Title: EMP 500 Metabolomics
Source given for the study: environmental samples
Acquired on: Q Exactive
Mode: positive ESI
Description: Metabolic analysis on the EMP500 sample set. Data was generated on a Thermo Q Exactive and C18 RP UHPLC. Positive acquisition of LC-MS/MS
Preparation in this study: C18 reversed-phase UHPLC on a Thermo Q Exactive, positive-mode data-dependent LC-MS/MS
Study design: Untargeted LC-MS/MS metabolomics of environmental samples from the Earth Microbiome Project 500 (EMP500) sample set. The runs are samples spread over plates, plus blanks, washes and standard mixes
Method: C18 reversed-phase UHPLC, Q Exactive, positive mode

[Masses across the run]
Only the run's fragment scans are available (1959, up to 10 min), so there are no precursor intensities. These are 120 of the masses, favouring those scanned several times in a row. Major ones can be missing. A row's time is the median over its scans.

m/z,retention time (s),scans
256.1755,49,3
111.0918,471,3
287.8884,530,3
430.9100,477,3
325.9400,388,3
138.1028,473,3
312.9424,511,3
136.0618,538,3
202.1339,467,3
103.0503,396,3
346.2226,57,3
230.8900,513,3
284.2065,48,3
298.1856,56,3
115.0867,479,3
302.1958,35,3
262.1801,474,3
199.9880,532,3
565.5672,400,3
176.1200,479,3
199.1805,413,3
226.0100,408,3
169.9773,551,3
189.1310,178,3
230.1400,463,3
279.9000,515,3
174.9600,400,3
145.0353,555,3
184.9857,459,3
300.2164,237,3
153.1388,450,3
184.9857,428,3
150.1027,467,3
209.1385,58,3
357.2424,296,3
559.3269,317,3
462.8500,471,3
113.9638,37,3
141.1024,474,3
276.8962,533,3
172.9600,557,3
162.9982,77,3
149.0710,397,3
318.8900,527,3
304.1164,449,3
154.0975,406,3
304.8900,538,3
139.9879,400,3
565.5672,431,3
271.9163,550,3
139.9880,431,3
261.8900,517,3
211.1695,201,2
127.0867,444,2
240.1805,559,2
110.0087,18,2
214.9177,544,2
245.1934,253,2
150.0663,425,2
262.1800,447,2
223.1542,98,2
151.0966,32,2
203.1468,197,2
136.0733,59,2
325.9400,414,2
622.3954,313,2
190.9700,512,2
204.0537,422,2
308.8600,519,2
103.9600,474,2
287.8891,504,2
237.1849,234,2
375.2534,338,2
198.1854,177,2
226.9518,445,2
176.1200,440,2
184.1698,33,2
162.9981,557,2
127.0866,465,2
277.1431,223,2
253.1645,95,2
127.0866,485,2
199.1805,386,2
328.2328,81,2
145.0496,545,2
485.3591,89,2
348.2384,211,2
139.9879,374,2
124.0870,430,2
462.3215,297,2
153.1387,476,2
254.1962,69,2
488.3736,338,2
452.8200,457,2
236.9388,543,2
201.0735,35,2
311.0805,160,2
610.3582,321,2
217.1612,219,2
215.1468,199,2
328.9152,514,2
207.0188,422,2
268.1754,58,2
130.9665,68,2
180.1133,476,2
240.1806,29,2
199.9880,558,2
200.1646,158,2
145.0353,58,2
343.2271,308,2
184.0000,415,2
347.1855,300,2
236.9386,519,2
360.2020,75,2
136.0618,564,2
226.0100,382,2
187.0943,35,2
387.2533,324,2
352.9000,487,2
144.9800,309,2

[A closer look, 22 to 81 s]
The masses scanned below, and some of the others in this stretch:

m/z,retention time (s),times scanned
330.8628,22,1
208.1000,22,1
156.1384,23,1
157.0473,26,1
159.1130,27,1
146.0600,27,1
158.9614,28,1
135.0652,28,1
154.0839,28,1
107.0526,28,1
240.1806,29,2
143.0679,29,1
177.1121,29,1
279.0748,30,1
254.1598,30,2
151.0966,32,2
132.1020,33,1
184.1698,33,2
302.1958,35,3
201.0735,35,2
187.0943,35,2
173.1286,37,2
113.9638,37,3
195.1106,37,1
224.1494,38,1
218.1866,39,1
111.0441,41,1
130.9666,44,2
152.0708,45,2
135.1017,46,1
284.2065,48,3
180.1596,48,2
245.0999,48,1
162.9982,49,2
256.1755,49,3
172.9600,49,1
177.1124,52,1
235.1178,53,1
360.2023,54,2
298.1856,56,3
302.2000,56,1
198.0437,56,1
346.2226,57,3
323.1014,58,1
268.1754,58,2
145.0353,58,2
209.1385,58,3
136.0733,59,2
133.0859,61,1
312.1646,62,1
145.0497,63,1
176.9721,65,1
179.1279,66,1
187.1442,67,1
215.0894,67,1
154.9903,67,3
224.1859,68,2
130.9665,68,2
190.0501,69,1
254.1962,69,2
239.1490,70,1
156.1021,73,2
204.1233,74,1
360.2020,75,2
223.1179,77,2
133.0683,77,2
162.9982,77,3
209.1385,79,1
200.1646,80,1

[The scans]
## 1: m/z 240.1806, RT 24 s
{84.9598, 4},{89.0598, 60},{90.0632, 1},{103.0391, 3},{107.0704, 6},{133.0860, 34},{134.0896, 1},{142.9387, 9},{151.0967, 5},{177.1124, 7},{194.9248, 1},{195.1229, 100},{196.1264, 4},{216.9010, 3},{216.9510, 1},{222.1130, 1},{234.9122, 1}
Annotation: Likely 3,6,9,12-Tetraoxatetradecan-1-ol, CCOCCOCCOCCOCCO (C10H22O5, [M+NH4]+). Estimated probability 0.73. Class: Organooxygen compounds.
Possible structures for C10H22O5 [M+NH4]+ (probability):
  3,6,9,12-Tetraoxatetradecan-1-ol, CCOCCOCCOCCOCCO: 73%
  something else: 27%
Peaks:
  195.1229 = C8H19O5+ loss of C2H7N
  177.1124 = C8H17O4+
  151.0967 = C6H15O4+ (*OCCOCCOCCO)
  107.0704 = C4H11O3+ (*OCCOCCO)
  89.0598 = C4H9O2+

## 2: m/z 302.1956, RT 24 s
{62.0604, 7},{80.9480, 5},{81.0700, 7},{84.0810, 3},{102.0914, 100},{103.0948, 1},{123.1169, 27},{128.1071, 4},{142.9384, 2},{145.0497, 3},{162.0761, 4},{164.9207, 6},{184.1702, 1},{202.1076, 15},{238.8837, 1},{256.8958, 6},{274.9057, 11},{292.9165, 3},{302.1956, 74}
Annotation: [M+H]+ of C15H27NO5; a weak lead is CC1(C)CC(OC(=O)CCC(=O)O)CC(C)(C)N1CCO or something close to it. Estimated probability 0.50.
Peaks:
  302.1956 = C15H28NO5+ (precursor)
  202.1076 = C9H16NO4+ loss of C6H12O
  162.0761 = C6H12NO4+ loss of C9H16O
  123.1169 = C9H15+ loss of C6H13NO5
  102.0914 = C5H12NO+
  81.0700 = C6H9+
  62.0604 = C2H8NO+

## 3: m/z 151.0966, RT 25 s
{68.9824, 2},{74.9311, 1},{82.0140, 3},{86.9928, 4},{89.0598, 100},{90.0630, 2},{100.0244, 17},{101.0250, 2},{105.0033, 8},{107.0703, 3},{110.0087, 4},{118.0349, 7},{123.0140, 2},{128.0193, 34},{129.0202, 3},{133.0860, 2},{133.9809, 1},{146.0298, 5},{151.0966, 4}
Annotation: Likely Triethylene glycol, OCCOCCOCCO (C6H14O4, [M+H]+). Estimated probability 0.80. Class: Organooxygen compounds.
Possible structures for C6H14O4 [M+H]+ (probability):
  Triethylene glycol, OCCOCCOCCO: 80%
  something else: 20%
Peaks:
  151.0966 = C6H15O4+ (precursor)
  89.0598 = C4H9O2+ (*CCOCCO)

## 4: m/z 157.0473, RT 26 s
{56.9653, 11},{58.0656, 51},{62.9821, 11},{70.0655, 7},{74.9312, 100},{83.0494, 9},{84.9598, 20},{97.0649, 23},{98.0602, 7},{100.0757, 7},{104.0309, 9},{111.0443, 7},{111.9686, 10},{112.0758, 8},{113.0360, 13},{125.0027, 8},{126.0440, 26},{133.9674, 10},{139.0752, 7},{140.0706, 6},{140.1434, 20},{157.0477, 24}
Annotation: Ion formula C5H10NaO4+; adduct and structure open. This ion alone may not settle the call. Some main peaks are unassigned, so the spectrum may be mixed.

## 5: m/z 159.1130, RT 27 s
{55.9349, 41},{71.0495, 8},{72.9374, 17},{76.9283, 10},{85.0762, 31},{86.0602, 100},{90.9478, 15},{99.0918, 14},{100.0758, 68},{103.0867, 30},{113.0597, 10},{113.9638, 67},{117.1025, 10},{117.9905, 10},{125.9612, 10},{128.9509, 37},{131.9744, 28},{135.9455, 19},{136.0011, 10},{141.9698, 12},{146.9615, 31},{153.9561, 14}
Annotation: Likely formula C7H14N2O2 ([M+H]+, ion C7H15N2O2+). Some main peaks are unassigned, so the spectrum may be mixed.

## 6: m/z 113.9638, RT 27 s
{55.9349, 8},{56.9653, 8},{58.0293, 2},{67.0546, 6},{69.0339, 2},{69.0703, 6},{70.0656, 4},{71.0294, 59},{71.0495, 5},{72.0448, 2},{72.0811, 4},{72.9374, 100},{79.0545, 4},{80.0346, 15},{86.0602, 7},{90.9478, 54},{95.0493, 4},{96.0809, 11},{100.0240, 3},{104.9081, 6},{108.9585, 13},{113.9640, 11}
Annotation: Reads as iron adduct ion (FeC2H4NO+). Estimated probability 0.97.

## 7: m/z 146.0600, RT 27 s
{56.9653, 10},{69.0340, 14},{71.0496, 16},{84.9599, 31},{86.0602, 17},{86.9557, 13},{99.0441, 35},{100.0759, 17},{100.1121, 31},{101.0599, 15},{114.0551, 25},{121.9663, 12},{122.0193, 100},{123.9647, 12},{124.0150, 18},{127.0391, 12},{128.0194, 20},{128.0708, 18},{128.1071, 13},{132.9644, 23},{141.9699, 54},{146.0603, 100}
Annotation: Best ion formula, uncertain: C9H8NO+. Some main peaks are unassigned, so the spectrum may be mixed.

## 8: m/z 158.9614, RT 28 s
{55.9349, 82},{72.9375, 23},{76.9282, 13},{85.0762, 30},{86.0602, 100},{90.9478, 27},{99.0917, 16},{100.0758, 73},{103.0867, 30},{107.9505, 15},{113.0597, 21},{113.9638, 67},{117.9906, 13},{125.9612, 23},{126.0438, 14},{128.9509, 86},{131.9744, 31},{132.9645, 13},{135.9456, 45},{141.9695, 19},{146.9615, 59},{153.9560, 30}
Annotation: Likely salt cluster ion. This scan alone may not settle the call. Estimated probability 0.95.

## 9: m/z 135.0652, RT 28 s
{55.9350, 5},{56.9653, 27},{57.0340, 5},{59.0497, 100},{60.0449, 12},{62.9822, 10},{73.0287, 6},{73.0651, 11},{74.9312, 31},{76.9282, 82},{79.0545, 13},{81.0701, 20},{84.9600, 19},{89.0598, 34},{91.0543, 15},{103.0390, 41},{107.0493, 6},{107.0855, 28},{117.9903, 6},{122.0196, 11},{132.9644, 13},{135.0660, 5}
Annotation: Likely formula C5H10O4 ([M+H]+, ion C5H11O4+). Some main peaks are unassigned, so the spectrum may be mixed.

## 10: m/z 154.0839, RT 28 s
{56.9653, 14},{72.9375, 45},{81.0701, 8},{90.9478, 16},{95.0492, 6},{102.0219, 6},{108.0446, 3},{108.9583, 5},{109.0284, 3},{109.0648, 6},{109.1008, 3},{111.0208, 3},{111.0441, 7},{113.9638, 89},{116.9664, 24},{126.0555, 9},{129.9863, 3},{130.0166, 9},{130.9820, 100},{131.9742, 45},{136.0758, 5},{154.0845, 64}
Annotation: Ion formula C6H13NNaO2+; adduct and structure open. This ion alone may not settle the call. Some main peaks are unassigned, so the spectrum may be mixed.

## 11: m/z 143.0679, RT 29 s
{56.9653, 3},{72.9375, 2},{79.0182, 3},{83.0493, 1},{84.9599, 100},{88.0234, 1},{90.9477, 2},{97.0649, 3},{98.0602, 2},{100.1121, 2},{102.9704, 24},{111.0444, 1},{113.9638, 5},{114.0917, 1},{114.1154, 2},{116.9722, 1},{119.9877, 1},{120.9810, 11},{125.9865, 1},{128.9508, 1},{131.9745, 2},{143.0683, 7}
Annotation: Ion formula C5H12NaO3+; adduct and structure open. This ion alone may not settle the call. Some main peaks are unassigned, so the spectrum may be mixed.

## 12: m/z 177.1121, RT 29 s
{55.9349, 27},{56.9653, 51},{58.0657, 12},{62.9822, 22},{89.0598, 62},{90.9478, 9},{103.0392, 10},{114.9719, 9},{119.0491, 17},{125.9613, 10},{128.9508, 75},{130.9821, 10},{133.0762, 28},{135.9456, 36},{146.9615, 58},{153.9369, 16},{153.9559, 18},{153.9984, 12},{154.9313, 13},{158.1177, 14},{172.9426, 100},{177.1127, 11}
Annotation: Best ion formula, uncertain: C8H17O4+. Some main peaks are unassigned, so the spectrum may be mixed.

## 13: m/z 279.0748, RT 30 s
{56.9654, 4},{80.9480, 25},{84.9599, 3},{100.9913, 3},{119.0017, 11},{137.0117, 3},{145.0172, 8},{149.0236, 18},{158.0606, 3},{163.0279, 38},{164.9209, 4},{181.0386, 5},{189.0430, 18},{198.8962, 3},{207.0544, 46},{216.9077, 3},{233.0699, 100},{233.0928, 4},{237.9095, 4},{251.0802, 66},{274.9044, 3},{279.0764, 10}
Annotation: Likely metal adduct ion. Estimated probability 0.60.

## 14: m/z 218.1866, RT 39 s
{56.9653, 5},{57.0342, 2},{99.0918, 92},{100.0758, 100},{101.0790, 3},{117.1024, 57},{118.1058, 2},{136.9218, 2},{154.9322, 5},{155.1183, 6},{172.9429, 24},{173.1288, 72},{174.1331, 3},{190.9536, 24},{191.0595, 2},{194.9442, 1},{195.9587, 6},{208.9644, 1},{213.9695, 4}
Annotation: Likely formula C10H20N2O2 ([M+NH4]+, ion C10H24N3O2+). Estimated probability 0.74.
Peaks:
  173.1288 = C8H17N2O2+ loss of C2H7N
  155.1183 = C8H15N2O+
  117.1024 = C5H13N2O+ loss of C5H11NO
  100.0758 = C5H10NO+ loss of C5H14N2O
  99.0918 = C5H11N2+ loss of C5H13NO2

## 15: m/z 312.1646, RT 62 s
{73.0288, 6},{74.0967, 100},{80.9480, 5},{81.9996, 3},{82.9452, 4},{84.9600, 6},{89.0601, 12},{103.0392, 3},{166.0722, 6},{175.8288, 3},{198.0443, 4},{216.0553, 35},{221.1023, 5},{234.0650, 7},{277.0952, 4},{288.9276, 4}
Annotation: Best ion formula, uncertain: C12H26NO8+. This scan alone may not settle the call. Estimated probability 0.68.
Peaks:
  221.1023 = C9H17O6+ loss of C3H9NO2
  89.0601 = C4H9O2+
  73.0288 = C3H5O2+

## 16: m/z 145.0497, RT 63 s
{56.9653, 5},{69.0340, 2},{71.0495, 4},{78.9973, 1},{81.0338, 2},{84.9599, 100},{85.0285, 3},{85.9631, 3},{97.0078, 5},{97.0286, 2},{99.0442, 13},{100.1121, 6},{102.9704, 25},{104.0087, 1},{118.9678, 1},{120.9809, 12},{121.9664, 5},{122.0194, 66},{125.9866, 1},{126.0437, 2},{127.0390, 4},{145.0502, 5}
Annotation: Best ion formula, uncertain: C6H9O4+. Some main peaks are unassigned, so the spectrum may be mixed.

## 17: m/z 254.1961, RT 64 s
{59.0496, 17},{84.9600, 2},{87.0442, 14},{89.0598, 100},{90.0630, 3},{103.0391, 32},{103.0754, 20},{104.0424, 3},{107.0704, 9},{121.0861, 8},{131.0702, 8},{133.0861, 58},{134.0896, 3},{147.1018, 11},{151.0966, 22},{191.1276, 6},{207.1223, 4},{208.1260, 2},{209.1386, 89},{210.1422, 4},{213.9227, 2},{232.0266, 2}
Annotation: Likely formula C11H24O5 ([M+NH4]+, ion C11H28NO5+). Estimated probability 0.74. Class: Organooxygen compounds.
Peaks:
  209.1386 = C9H21O5+ loss of C2H7N
  191.1276 = C9H19O4+
  151.0966 = C6H15O4+ loss of C5H13NO
  133.0861 = C6H13O3+
  131.0702 = C6H11O3+
  121.0861 = C5H13O3+ loss of C6H15NO2
  107.0704 = C4H11O3+ loss of C7H17NO2
  103.0754 = C5H11O2+
  103.0391 = C4H7O3+
  89.0598 = C4H9O2+
  87.0442 = C4H7O2+
  59.0496 = C3H7O+

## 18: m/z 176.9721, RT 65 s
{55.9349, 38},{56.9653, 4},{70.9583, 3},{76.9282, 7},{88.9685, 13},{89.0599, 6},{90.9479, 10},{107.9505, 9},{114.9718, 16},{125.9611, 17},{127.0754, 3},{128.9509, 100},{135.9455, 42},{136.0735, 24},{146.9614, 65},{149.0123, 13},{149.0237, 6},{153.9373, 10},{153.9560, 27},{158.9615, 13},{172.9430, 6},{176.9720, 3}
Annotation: Likely inorganic or metal-containing ion. Estimated probability 0.80.

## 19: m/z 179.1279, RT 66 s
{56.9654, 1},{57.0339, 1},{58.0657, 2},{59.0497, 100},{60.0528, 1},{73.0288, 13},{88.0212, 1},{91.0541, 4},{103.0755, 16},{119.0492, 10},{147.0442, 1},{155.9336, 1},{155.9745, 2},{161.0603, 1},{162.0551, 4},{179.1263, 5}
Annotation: Likely formula C8H18O4 ([M+H]+, ion C8H19O4+). Estimated probability 1.00. Class: Organooxygen compounds.
Peaks:
  179.1263 = C8H19O4+ (precursor)
  103.0755 = C5H11O2+ loss of C3H8O2
  73.0288 = C3H5O2+
  59.0497 = C3H7O+ loss of C5H12O3

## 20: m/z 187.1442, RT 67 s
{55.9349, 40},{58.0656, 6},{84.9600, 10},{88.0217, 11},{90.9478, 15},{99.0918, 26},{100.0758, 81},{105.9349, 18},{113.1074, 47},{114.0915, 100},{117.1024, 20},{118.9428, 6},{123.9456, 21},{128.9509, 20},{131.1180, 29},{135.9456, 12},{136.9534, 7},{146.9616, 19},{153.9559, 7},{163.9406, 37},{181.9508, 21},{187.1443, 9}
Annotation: Likely formula C9H18N2O2 ([M+H]+, ion C9H19N2O2+). Estimated probability 0.92. Class: Carboxylic acids and derivatives.
Possible structures for C9H18N2O2 [M+H]+ (probability):
  2-methyl-N-[2-(propanoylamino)ethyl]propanamide, CCC(=O)NCCNC(=O)C(C)C: 10%
  N-[2-(propanoylamino)ethyl]butanamide, CCCC(=O)NCCNC(=O)CC: 4%
  something else: 86%
Peaks:
  187.1443 = C9H19N2O2+ (precursor)
  131.1180 = C6H15N2O+ loss of C3H4O
  117.1024 = C5H13N2O+ loss of C4H6O
  114.0915 = C6H12NO+ loss of C3H7NO
  113.1074 = C6H13N2+ loss of C3H6O2
  100.0758 = C5H10NO+ loss of C4H9NO
  99.0918 = C5H11N2+ loss of C4H8O2
  58.0656 = C3H8N+ loss of C6H11NO2

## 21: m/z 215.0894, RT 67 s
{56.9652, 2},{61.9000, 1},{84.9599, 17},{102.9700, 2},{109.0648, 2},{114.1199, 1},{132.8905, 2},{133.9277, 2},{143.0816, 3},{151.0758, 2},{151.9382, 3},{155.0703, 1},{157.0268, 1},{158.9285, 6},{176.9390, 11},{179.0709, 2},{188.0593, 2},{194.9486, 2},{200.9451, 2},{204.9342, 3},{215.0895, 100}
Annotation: Likely inorganic or metal-containing ion. Estimated probability 0.80.

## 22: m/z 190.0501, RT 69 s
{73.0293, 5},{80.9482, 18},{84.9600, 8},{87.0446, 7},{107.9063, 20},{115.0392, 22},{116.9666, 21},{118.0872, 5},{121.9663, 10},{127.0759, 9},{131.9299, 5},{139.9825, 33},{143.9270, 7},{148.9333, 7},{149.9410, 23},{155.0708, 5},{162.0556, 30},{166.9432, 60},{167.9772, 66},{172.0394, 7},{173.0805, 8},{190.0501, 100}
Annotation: Best ion formula, uncertain: C10H8NO3+. Some main peaks are unassigned, so the spectrum may be mixed.

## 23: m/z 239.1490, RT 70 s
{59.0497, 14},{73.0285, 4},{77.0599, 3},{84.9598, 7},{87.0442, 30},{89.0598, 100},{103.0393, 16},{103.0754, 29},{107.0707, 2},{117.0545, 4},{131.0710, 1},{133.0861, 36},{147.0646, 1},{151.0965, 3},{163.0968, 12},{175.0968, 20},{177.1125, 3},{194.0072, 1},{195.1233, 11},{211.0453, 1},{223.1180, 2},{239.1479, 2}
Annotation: Tentatively pentaethylene glycol, OCCOCCOCCOCCOCCO (C10H22O6, [M+H]+). Estimated probability 0.53. Class: Organooxygen compounds.
Possible structures for C10H22O6 [M+H]+ (probability):
  pentaethylene glycol, OCCOCCOCCOCCOCCO: 53%
  2-[2-[2-(2,2-dimethoxyethoxy)ethoxy]ethoxy]ethanol, COC(COCCOCCOCCO)OC: 18%
  COCOCCOCCOCCOCCO (in silico): 4%
  something else: 25%
Peaks:
  239.1479 = C10H23O6+ (precursor)
  195.1233 = C8H19O5+ loss of C2H4O
  175.0968 = C8H15O4+
  163.0968 = C7H15O4+ loss of C3H8O2
  133.0861 = C6H13O3+ loss of C4H10O3
  117.0545 = C5H9O3+
  103.0754 = C5H11O2+ loss of C5H12O4
  103.0393 = C4H7O3+
  89.0598 = C4H9O2+ loss of C6H14O4
  87.0442 = C4H7O2+
  59.0497 = C3H7O+ loss of C7H16O5

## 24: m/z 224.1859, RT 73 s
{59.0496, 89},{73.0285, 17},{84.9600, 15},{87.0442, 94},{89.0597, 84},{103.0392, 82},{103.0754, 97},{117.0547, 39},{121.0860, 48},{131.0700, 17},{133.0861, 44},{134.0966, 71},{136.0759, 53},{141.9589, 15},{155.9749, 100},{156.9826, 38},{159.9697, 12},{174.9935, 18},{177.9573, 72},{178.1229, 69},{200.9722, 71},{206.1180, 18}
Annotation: Best ion formula, uncertain: C10H26NO4+. The call may need more than this one scan.

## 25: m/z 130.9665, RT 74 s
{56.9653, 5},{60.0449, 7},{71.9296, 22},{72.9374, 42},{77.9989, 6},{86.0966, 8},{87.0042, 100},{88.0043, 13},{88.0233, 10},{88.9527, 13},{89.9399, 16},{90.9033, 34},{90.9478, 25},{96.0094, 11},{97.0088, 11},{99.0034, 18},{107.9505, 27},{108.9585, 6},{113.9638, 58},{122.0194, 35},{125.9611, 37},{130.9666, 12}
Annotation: Reads as iron adduct ion (FeC2H5NO2+). Estimated probability 0.97.

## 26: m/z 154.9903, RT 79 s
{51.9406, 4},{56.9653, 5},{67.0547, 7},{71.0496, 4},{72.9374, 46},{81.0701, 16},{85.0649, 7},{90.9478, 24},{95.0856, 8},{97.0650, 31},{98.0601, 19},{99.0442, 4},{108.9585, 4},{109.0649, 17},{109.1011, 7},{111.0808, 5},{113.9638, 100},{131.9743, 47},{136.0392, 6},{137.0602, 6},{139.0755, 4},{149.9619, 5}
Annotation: Reads as iron adduct ion (FeC4H7N2O+). Estimated probability 0.89.

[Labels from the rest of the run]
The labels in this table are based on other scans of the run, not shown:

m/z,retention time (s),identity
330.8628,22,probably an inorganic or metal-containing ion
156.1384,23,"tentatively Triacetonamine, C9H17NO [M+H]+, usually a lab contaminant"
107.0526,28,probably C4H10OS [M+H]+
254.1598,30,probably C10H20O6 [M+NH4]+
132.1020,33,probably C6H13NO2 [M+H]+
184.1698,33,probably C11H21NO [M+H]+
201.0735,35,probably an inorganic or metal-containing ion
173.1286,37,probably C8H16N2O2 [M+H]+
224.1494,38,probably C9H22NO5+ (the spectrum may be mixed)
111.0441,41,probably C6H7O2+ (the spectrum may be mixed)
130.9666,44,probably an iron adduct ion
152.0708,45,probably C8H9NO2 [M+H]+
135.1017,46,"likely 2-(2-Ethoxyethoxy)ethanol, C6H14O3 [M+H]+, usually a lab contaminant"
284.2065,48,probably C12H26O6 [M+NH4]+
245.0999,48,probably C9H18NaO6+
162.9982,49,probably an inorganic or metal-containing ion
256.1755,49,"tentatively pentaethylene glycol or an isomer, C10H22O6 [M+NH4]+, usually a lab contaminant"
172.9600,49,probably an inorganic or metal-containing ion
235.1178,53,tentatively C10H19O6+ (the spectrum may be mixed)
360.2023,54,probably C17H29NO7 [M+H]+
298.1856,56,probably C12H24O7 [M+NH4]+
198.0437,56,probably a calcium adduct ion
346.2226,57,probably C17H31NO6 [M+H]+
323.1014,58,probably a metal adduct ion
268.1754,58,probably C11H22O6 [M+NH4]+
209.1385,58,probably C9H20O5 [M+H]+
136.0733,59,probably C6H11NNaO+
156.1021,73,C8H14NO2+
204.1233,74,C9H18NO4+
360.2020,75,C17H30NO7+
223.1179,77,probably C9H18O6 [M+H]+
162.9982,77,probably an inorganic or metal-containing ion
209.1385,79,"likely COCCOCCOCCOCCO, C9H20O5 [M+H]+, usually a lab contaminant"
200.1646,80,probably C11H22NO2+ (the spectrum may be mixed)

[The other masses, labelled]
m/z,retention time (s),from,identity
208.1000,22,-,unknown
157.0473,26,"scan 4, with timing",probably [M+Na]+ of the molecule that gives 135.0652 (C5H10O4)
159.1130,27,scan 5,probably C7H14N2O2 [M+H]+ (the spectrum may be mixed)
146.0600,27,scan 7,tentatively C9H8NO+ (the spectrum may be mixed)
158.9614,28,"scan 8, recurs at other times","probably a salt cluster ion (perhaps background, or a peak's tail)"
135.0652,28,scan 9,probably C5H10O4 [M+H]+ (the spectrum may be mixed)
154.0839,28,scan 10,probably C6H13NNaO2+ (the spectrum may be mixed)
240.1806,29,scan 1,"likely 3,6,9,12-Tetraoxatetradecan-1-ol, C10H22O5 [M+NH4]+, usually a lab contaminant"
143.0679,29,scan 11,probably C5H12NaO3+ (the spectrum may be mixed)
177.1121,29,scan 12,tentatively C8H17O4+ (the spectrum may be mixed)
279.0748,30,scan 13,probably a metal adduct ion
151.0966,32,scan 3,"likely Triethylene glycol, C6H14O4 [M+H]+, usually a lab contaminant"
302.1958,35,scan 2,"tentatively CC1(C)CC(OC(=O)CCC(=O)O)CC(C)(C)N1CCO or an isomer, C15H27NO5 [M+H]+, usually a lab contaminant"
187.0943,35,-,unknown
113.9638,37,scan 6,probably an iron adduct ion
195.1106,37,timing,probably [M+Na]+ of the molecule that gives 173.1286 (C8H16N2O2)
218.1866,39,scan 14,probably C10H20N2O2 [M+NH4]+
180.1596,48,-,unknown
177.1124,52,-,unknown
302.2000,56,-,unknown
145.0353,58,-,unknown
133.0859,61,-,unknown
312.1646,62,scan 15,tentatively C12H26NO8+
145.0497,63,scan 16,tentatively C6H9O4+ (the spectrum may be mixed)
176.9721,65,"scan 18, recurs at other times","probably an inorganic or metal-containing ion (perhaps background, or a peak's tail)"
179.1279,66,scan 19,probably C8H18O4 [M+H]+
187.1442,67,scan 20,probably C9H18N2O2 [M+H]+
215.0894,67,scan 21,probably an inorganic or metal-containing ion
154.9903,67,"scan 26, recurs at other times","probably an iron adduct ion (perhaps background, or a peak's tail)"
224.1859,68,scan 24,tentatively C10H26NO4+
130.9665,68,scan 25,probably an iron adduct ion
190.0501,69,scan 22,tentatively C10H8NO3+ (the spectrum may be mixed)
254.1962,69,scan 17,probably C11H24O5 [M+NH4]+
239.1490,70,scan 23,"tentatively pentaethylene glycol, C10H22O6 [M+H]+, usually a lab contaminant"
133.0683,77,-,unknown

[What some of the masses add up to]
- At 28 s, 2 masses probably come from one molecule, C5H10O4: 135.0652 [M+H]+ and 157.0473 [M+Na]+.
- At 37 s, 2 masses probably come from one molecule, C8H16N2O2: 173.1286 [M+H]+ and 195.1106 [M+Na]+.